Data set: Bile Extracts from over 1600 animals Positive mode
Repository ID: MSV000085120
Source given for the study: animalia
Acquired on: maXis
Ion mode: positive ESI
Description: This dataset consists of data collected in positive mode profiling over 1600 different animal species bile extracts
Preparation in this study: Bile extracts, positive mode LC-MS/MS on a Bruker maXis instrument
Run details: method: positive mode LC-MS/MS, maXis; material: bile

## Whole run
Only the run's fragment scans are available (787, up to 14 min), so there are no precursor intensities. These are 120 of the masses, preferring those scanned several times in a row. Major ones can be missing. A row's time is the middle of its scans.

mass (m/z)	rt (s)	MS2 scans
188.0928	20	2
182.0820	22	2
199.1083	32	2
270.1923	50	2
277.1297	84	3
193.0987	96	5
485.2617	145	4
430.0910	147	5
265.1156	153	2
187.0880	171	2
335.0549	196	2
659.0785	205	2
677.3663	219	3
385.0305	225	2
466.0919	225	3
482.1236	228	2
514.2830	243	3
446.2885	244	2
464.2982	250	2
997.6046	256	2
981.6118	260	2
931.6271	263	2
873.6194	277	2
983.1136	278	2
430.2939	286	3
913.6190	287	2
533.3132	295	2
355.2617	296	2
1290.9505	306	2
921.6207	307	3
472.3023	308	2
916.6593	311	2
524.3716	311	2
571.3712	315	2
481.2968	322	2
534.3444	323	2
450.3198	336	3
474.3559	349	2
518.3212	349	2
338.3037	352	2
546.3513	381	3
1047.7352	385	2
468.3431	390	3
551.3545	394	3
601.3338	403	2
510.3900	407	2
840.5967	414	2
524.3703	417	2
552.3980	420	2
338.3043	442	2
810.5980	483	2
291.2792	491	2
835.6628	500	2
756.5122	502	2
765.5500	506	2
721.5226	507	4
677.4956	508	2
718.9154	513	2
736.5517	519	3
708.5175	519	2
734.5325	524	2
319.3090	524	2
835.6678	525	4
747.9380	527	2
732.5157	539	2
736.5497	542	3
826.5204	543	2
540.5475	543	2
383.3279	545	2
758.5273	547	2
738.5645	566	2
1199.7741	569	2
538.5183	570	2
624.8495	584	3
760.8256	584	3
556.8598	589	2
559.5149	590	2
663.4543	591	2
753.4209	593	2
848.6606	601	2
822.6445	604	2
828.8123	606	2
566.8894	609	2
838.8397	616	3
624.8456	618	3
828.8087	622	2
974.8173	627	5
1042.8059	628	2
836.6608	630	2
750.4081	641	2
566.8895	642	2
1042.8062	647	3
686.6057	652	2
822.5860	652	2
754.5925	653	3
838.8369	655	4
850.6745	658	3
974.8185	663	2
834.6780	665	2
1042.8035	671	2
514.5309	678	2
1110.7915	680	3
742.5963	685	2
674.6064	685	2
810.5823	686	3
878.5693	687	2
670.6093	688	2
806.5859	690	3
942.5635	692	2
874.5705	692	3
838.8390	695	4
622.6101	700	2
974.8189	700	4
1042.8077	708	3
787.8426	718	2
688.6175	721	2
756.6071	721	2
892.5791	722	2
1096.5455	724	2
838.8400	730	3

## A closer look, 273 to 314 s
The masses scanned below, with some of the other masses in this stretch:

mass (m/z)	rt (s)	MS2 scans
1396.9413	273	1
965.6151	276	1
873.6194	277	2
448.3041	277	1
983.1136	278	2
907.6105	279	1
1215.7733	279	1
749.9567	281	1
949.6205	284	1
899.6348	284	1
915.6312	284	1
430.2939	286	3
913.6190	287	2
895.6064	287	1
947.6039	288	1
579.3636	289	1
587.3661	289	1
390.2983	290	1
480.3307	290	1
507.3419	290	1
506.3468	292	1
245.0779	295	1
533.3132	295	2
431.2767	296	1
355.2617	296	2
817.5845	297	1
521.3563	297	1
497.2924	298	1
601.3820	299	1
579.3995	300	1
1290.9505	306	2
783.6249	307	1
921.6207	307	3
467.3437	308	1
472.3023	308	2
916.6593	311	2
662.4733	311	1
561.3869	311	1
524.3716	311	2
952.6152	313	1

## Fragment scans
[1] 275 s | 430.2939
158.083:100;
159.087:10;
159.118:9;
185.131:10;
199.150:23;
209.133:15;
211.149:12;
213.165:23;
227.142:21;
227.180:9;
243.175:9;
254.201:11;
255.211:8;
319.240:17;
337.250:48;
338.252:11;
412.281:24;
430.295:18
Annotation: Ion formula C26H40NO4+; adduct and structure open. Likely class: Steroids and steroid derivatives.
Peaks:
  m/z 158.083 C7H12NO3+
  m/z 159.118 C12H15+
  m/z 185.131 C14H17+
  m/z 199.150 C15H19+
  m/z 209.133 C16H17+
  m/z 211.149 C16H19+
  m/z 213.165 C16H21+
  m/z 227.142 C16H19O+
  m/z 227.180 C17H23+
  m/z 243.175 C17H23O+
  m/z 255.211 C19H27+
  m/z 319.240 C24H31+
  m/z 337.250 C24H33O+ loss of C2H7NO3
  m/z 412.281 C26H38NO3+ loss of H2O
  m/z 430.295 C26H40NO4+ (precursor)

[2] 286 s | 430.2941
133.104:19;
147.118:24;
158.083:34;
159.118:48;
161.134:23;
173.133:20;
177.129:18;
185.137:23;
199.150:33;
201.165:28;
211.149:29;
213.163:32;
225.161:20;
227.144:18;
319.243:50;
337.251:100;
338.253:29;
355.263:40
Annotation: Ion formula C26H40NO4+; adduct and structure open. Likely class: Steroids and steroid derivatives.
Peaks:
  m/z 147.118 C11H15+
  m/z 158.083 C7H12NO3+
  m/z 159.118 C12H15+
  m/z 161.134 C12H17+
  m/z 173.133 C13H17+
  m/z 177.129 C12H17O+
  m/z 199.150 C15H19+
  m/z 201.165 C15H21+
  m/z 211.149 C16H19+
  m/z 213.163 C16H21+
  m/z 227.144 C16H19O+
  m/z 319.243 C24H31+
  m/z 337.251 C24H33O+ loss of C2H7NO3
  m/z 355.263 C24H35O2+ loss of C2H5NO2

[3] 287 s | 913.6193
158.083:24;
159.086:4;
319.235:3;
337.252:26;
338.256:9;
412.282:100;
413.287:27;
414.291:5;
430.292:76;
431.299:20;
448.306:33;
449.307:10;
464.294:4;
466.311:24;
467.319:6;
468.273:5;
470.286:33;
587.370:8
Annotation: [M+H]+ of C52H84N2O11; best candidate, uncertain: CC(CCC(=O)NCC(=O)OC1CCC2(C)C(C1)CC(O)C1C2CC(O)C2(C)C(C(C)CCC(=O)NCC(=O)O)CCC12)C1CCC2C3C(O)CC4CC(O)CCC4(C)C3CC(O)C12C.
Chance of each structure for C52H84N2O11 [M+H]+:
  CC(CCC(=O)NCC(=O)OC1CCC2(C)C(C1)CC(O)C1C2CC(O)C2(C)C(C(C)CCC(=O)NCC(=O)O)CCC12)C1CCC2C3C(O)CC4CC(O)CCC4(C)C3CC(O)C12C 0.51
  none of these 0.49
Peaks:
  m/z 448.306 C26H42NO5+
  m/z 464.294 C33H38NO+
  m/z 466.311 C33H40NO+
  m/z 587.370 C33H51N2O7+

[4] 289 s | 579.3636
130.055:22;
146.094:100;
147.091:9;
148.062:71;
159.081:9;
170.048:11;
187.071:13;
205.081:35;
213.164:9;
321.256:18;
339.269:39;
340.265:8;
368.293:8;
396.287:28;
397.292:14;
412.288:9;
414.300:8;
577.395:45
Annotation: Tentative composition C31H51N2O8+.
Chance of each structure for C31H50N2O8 [M+H]+:
  CC(CCC(=O)NCC(=O)NC(CCC(=O)O)C(=O)O)C1CCC2C3CCC4CC(O)CCC4(C)C3CC(O)C12C (in silico) 0.12
  none of these 0.88
Peaks:
  m/z 147.091 C9H11N2+
  m/z 148.062 C5H10NO4+
  m/z 159.081 C11H11O+
  m/z 187.071 C7H11N2O4+
  m/z 205.081 C7H13N2O5+
  m/z 213.164 C16H21+
  m/z 340.265 C23H34NO+
  m/z 368.293 C25H38NO+
  m/z 414.300 C26H40NO3+

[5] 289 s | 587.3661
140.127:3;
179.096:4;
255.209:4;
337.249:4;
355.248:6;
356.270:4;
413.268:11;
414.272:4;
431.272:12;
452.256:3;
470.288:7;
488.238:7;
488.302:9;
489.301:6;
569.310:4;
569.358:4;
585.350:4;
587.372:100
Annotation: Likely formula C31H52N2O7 ([M+Na]+, ion C31H52N2NaO7+). Another ion of the same compound would help confirm this.
Peaks:
  m/z 569.358 C31H50N2NaO6+ loss of H2O
  m/z 587.372 C31H52N2NaO7+ (precursor)

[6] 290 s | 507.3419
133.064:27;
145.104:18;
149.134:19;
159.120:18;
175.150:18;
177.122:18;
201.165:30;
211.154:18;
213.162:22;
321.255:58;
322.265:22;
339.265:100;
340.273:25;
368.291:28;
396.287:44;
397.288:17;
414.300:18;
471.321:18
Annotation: Likely formula C28H46N2O6 ([M+H]+, ion C28H47N2O6+). Likely class: Steroids and steroid derivatives.
Peaks:
  m/z 133.064 C9H9O+
  m/z 149.134 C11H17+
  m/z 175.150 C13H19+
  m/z 177.122 C7H17N2O3+
  m/z 201.165 C15H21+
  m/z 321.255 C19H33N2O2+
  m/z 414.300 C26H40NO3+ loss of C2H7NO3
  m/z 471.321 C28H43N2O4+ loss of 2 H2O

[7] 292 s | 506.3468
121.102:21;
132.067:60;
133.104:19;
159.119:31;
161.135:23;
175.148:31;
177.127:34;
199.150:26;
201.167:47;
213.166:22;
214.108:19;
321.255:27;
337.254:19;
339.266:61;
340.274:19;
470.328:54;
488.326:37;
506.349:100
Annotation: Ion formula C29H48NO6+; adduct and structure open. Likely class: Steroids and steroid derivatives.
Chance of each structure for C29H47NO6 [M+H]+:
  CC(CCC(=O)N1CC(O)CC1C(=O)O)C1CCC2C3C(O)CC4CC(O)CCC4(C)C3CCC12C 0.40
  none of these 0.60
Peaks:
  m/z 121.102 C9H13+
  m/z 132.067 C5H10NO3+
  m/z 175.148 C13H19+
  m/z 177.127 C12H17O+
  m/z 199.150 C15H19+
  m/z 213.166 C16H21+
  m/z 214.108 C10H16NO4+
  m/z 339.266 C24H35O+
  m/z 470.328 C29H44NO4+ loss of 2 H2O
  m/z 506.349 C29H48NO6+ (precursor)

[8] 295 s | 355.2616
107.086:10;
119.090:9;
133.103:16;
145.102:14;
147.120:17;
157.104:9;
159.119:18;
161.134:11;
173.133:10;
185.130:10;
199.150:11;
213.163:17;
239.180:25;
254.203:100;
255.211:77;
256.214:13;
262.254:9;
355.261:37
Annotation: Ion formula C24H35O2+; adduct and structure open. Likely class: Steroids and steroid derivatives.
Peaks:
  m/z 107.086 C8H11+
  m/z 133.103 C10H13+
  m/z 145.102 C11H13+
  m/z 159.119 C12H15+
  m/z 161.134 C12H17+
  m/z 173.133 C13H17+
  m/z 199.150 C15H19+
  m/z 213.163 C16H21+
  m/z 239.180 C18H23+
  m/z 255.211 C19H27+
  m/z 355.261 C24H35O2+ (precursor)

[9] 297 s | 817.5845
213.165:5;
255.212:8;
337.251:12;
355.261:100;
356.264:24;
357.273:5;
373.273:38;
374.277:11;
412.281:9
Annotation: Ion formula C48H81O10+; adduct and structure open. Likely class: Steroids and steroid derivatives.
Peaks:
  m/z 213.165 C16H21+
  m/z 255.212 C19H27+
  m/z 337.251 C24H33O+
  m/z 355.261 C24H35O2+
  m/z 373.273 C24H37O3+

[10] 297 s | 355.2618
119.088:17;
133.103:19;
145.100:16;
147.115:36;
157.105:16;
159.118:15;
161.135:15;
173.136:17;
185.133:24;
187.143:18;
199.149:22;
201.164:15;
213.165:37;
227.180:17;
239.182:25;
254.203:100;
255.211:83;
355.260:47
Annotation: Likely formula C24H38O4 ([M+H-2H2O]+, ion C24H35O2+). Likely class: Steroids and steroid derivatives.
Chance of each structure for C24H38O4 [M+H-2H2O]+:
  CC(CCC(=O)O)C1C=CC2C3C(O)CC4CC(O)CCC4(C)C3CCC12C (in silico) 0.13
  Apocholic acid, CC(CCC(=O)O)C1CCC2=C3CCC4CC(O)CCC4(C)C3CC(O)C21C 0.06
  7alpha,12alpha-Dihydroxy-5beta-chol-3-en-24-oic Acid, CC(CCC(=O)O)C1CCC2C3C(O)CC4C=CCCC4(C)C3CC(O)C12C 0.03
  CC(CCC(=O)O)C1C2CCC3C4C(O)CC5CC(O)CCC5(C)C4CCC321 0.03
  none of these 0.75
Peaks:
  m/z 133.103 C10H13+
  m/z 145.100 C11H13+
  m/z 159.118 C12H15+
  m/z 185.133 C14H17+
  m/z 199.149 C15H19+
  m/z 201.164 C15H21+
  m/z 213.165 C16H21+
  m/z 227.180 C17H23+
  m/z 239.182 C18H23+
  m/z 255.211 C19H27+
  m/z 355.260 C24H35O2+ (precursor)

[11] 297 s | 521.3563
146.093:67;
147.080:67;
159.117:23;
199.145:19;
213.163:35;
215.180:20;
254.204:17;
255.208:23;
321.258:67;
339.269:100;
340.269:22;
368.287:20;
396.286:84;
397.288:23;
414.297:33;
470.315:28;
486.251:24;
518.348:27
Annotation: Tentative composition C29H49N2O6+. Likely class: Steroids and steroid derivatives.
Peaks:
  m/z 147.080 C10H11O+
  m/z 159.117 C12H15+
  m/z 199.145 C10H19N2O2+
  m/z 213.163 C16H21+
  m/z 215.180 C16H23+
  m/z 255.208 C14H27N2O2+
  m/z 339.269 C24H35O+

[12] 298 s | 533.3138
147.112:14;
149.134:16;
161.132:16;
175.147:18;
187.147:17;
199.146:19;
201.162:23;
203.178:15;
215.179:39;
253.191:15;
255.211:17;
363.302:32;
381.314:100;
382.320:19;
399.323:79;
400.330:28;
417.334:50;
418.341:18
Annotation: Likely formula C27H48O8S ([M+H]+, ion C27H49O8S+). Much of the strong signal is not assigned to this ion.

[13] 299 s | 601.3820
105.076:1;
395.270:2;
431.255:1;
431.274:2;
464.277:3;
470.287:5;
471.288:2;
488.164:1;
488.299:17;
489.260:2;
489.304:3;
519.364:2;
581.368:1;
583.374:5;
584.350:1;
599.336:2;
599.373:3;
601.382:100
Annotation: Tentative composition C32H54N2NaO7+.
Chance of each structure for C32H54N2O7 [M+Na]+:
  CC(CCC(=O)NCCCC(=O)NCCCC(=O)O)C1CCC2C3C(O)CC4CC(O)CCC4(C)C3CC(O)C12C 0.18
  CC(=O)NCCCCC(NC(=O)CCC(C)C1CCC2C3C(O)CC4CC(O)CCC4(C)C3CC(O)C12C)C(=O)O (in silico) 0.06
  CCC(C)C(NC(=O)CNC(=O)CCC(C)C1CCC2C3C(O)CC4CC(O)CCC4(C)C3CC(O)C12C)C(=O)O (in silico) 0.04
  none of these 0.72
Peaks:
  m/z 395.270 C23H36N2NaO2+
  m/z 464.277 C29H38NO4+
  m/z 470.287 C26H41NNaO5+
  m/z 489.260 C24H38N2NaO7+
  m/z 583.374 C32H52N2NaO6+ loss of H2O
  m/z 584.350 C32H51NNaO7+ loss of NH3
  m/z 601.382 C32H54N2NaO7+ (precursor)

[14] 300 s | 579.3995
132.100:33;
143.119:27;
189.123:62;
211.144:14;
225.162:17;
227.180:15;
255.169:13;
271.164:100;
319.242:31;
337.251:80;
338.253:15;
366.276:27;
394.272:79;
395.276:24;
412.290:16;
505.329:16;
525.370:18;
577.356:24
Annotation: Likely formula C32H54N2O7 ([M+H]+, ion C32H55N2O7+). Likely class: Steroids and steroid derivatives.
Peaks:
  m/z 143.119 C7H15N2O+
  m/z 189.123 C8H17N2O3+
  m/z 211.144 C11H19N2O2+
  m/z 227.180 C17H23+
  m/z 255.169 C13H23N2O3+
  m/z 271.164 C13H23N2O4+
  m/z 319.242 C19H31N2O2+
  m/z 337.251 C19H33N2O3+
  m/z 505.329 C28H45N2O6+ loss of C4H10O
  m/z 525.370 C32H49N2O4+ loss of 3 H2O

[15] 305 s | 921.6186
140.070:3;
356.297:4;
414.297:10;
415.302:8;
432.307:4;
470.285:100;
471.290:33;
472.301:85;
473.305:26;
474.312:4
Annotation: Ion formula C52H86N2NaO10+; adduct and structure open. Likely class: Steroids and steroid derivatives.
Peaks:
  m/z 356.297 C24H38NO+

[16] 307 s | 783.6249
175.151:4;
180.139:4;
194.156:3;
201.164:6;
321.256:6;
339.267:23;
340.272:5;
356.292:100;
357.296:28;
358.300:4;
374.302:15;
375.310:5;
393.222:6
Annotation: Ion formula C48H83N2O6+; adduct and structure open. Likely class: Steroids and steroid derivatives.
Chance of each structure for C24H41NO3 [2M+H]+:
  CC(CCC(N)=O)C1CCC2C3CC(O)C4CC(O)CCC4(C)C3CCC12C (in silico) 0.17
  CC(CCC(N)=O)C1CCC2C3C(O)CC4CC(O)CCC4(C)C3CCC12C 0.14
  none of these 0.69
Peaks:
  m/z 201.164 C15H21+
  m/z 375.310 C21H43O5+

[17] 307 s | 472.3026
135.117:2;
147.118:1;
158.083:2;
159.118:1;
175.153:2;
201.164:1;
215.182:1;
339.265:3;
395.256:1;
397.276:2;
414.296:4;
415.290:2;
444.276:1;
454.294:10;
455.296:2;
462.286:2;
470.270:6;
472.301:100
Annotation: Tentative composition C26H43NNaO5+. Likely class: Steroids and steroid derivatives.
Chance of each structure for C26H43NO5 [M+Na]+:
  Glycohyodeoxycholic acid, CC(CCC(=O)NCC(=O)O)C1CCC2C3CC(O)C4CC(O)CCC4(C)C3CCC12C 0.09
  glycodeoxycholic acid, CC(CCC(=O)NCC(=O)O)C1CCC2C3CCC4CC(O)CCC4(C)C3CC(O)C12C 0.06
  none of these 0.85
Peaks:
  m/z 135.117 C10H15+
  m/z 147.118 C11H15+
  m/z 158.083 C7H12NO3+
  m/z 159.118 C12H15+
  m/z 201.164 C15H21+
  m/z 215.182 C16H23+
  m/z 444.276 C24H39NNaO5+ loss of C2H4
  m/z 454.294 C26H41NNaO4+ loss of H2O
  m/z 472.301 C26H43NNaO5+ (precursor)

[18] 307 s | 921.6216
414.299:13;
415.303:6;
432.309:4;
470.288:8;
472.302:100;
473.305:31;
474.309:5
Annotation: Ion formula C52H86N2NaO10+; adduct and structure open. Likely class: Steroids and steroid derivatives.

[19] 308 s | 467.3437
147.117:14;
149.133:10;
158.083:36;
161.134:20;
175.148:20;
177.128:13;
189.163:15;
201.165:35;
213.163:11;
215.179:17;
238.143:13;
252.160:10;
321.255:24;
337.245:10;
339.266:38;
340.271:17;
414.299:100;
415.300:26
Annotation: [M+NH4]+ of C26H43NO5; probably Glycoursodeoxycholic acid, CC(CCC(=O)NCC(=O)O)C1CCC2C3C(O)CC4CC(O)CCC4(C)C3CCC12C or a near isomer. Likely class: Steroids and steroid derivatives.
Peaks:
  m/z 147.117 C11H15+
  m/z 149.133 C11H17+
  m/z 158.083 C7H12NO3+
  m/z 161.134 C12H17+
  m/z 175.148 C13H19+
  m/z 177.128 C12H17O+
  m/z 189.163 C14H21+
  m/z 201.165 C15H21+
  m/z 213.163 C16H21+
  m/z 215.179 C16H23+
  m/z 238.143 C13H20NO3+
  m/z 252.160 C14H22NO3+
  m/z 337.245 C19H33N2O3+
  m/z 414.299 C26H40NO3+ loss of 2 H2O + NH3

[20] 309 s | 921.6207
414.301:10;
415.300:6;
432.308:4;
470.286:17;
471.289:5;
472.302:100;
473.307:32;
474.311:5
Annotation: Ion formula C52H86N2NaO10+; adduct and structure open. Likely class: Steroids and steroid derivatives.

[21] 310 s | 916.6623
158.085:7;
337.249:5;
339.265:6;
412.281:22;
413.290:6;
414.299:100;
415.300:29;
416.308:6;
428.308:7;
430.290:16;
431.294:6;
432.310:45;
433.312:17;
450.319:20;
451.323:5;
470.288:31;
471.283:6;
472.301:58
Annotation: Comes out with scan 19, and the two masses fit one molecule, C26H43NO5, as [M+NH4]+ there and [2M+NH4]+ here. So this ion is probably C52H90N3O10+.

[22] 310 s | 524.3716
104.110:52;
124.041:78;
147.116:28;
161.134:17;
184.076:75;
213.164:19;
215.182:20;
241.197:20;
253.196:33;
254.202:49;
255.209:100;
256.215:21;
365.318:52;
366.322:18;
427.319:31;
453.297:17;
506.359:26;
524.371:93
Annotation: Ion formula C26H55NO7P+; adduct and structure open. This scan alone may not settle the call.
Peaks:
  m/z 124.041 C6H6NO2+
  m/z 147.116 C11H15+
  m/z 161.134 C12H17+
  m/z 184.076 C12H10NO+
  m/z 213.164 C16H21+
  m/z 215.182 C16H23+
  m/z 241.197 C18H25+
  m/z 255.209 C19H27+
  m/z 365.318 C20H46O3P+
  m/z 427.319 C21H48O6P+ loss of C5H7NO
  m/z 453.297 C22H46O7P+ loss of C4H9N
  m/z 506.359 C26H53NO6P+ loss of H2O
  m/z 524.371 C26H55NO7P+ (precursor)

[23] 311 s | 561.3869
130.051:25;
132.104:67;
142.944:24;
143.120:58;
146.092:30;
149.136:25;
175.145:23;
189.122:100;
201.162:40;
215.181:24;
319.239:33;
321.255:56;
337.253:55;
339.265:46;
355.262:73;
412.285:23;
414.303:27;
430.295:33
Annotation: Tentative composition C32H53N2O6+.
Peaks:
  m/z 130.051 C5H8NO3+
  m/z 132.104 C6H14NO2+
  m/z 175.145 C8H19N2O2+
  m/z 189.122 C8H17N2O3+
  m/z 215.181 C16H23+
  m/z 319.239 C19H31N2O2+
  m/z 337.253 C24H33O+
  m/z 412.285 C26H38NO3+
  m/z 414.303 C26H40NO3+
  m/z 430.295 C26H40NO4+

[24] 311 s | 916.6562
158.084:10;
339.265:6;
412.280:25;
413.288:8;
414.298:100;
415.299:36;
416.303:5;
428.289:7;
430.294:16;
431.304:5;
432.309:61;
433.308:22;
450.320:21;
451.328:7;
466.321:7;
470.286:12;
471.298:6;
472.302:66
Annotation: Comes out with scan 19, and the two masses fit one molecule, C26H43NO5, as [M+NH4]+ there and [2M+NH4]+ here. That would make the ion C52H90N3O10+.

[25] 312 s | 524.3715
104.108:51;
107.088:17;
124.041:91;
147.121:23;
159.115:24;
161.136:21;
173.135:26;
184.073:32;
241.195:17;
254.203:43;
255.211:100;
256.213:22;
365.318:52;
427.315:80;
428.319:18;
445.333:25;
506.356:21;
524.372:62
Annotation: LPC 18:0, C26H54NO7P, [M+H]+; lysophosphatidylcholine by its class-specific fragments.
Peaks:
  m/z 104.108 C5H14NO+
  m/z 124.041 C6H6NO2+
  m/z 159.115 C12H15+
  m/z 184.073 C5H15NO4P+
  m/z 241.195 C18H25+
  m/z 255.211 C19H27+
  m/z 365.318 C20H46O3P+
  m/z 427.315 C21H48O6P+ loss of C5H7NO
  m/z 506.356 C26H53NO6P+ loss of H2O
  m/z 524.372 C26H55NO7P+ (precursor)

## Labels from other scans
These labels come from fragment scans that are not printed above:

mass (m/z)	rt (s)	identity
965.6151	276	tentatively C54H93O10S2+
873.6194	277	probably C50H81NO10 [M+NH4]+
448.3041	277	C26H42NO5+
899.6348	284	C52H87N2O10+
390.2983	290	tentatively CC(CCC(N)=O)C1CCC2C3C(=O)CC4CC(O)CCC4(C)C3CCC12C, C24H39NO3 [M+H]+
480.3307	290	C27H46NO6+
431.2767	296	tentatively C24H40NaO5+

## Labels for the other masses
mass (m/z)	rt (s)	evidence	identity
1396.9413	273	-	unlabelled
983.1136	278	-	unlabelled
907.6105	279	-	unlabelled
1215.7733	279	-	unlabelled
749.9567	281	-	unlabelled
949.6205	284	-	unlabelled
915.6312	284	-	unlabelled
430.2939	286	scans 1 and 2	C26H40NO4+
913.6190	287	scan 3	tentatively CC(CCC(=O)NCC(=O)OC1CCC2(C)C(C1)CC(O)C1C2CC(O)C2(C)C(C(C)CCC(=O)NCC(=O)O)CCC12)C1CCC2C3C(O)CC4CC(O)CCC4(C)C3CC(O)C12C, C52H84N2O11 [M+H]+
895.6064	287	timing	probably [M+H-H2O]+ of the molecule that gives 913.6190 (C52H84N2O11)
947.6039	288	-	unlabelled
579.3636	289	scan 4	tentatively C31H51N2O8+
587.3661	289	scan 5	probably C31H52N2O7 [M+Na]+
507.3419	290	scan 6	probably C28H46N2O6 [M+H]+
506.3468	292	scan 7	C29H48NO6+
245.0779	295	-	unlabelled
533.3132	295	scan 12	probably C27H48O8S [M+H]+ (the spectrum may be mixed)
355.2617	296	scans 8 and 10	probably C24H38O4 [M+H-2H2O]+
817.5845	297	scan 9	C48H81O10+
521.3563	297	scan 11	tentatively C29H49N2O6+
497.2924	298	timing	probably [M+H-2H2O]+ of the molecule that gives 533.3132 (C27H48O8S)
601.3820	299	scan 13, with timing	probably [M+Na]+ of the molecule that gives 579.3995 (C32H54N2O7)
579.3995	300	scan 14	probably C32H54N2O7 [M+H]+
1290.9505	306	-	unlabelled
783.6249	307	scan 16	C48H83N2O6+
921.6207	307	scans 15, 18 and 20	C52H86N2NaO10+
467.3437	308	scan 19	likely Glycoursodeoxycholic acid or an isomer, C26H43NO5 [M+NH4]+
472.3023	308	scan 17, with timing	probably [M+Na]+ of the molecule that gives 467.3437 (likely Glycoursodeoxycholic acid or an isomer)
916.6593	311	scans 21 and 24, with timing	probably [2M+NH4]+ of the molecule that gives 467.3437 (likely Glycoursodeoxycholic acid or an isomer)
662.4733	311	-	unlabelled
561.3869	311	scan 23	tentatively C32H53N2O6+
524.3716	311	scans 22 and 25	LPC 18:0, C26H54NO7P [M+H]+
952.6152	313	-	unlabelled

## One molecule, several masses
- At 287 s, 2 masses probably come from one molecule, tentatively CC(CCC(=O)NCC(=O)OC1CCC2(C)C(C1)CC(O)C1C2CC(O)C2(C)C(C(C)CCC(=O)NCC(=O)O)CCC12)C1CCC2C3C(O)CC4CC(O)CCC4(C)C3CC(O)C12C (C52H84N2O11): 913.6190 [M+H]+ and 895.6064 [M+H-H2O]+.
- At 295 s, 2 masses probably come from one molecule, C27H48O8S: 533.3132 [M+H]+ and 497.2924 [M+H-2H2O]+.
- At 300 s, 2 masses probably come from one molecule, C32H54N2O7: 579.3995 [M+H]+ and 601.3820 [M+Na]+.
- At 308 s, 3 masses probably come from one molecule, likely Glycoursodeoxycholic acid or an isomer (C26H43NO5): 467.3437 [M+NH4]+, 472.3023 [M+Na]+ and 916.6593 [2M+NH4]+.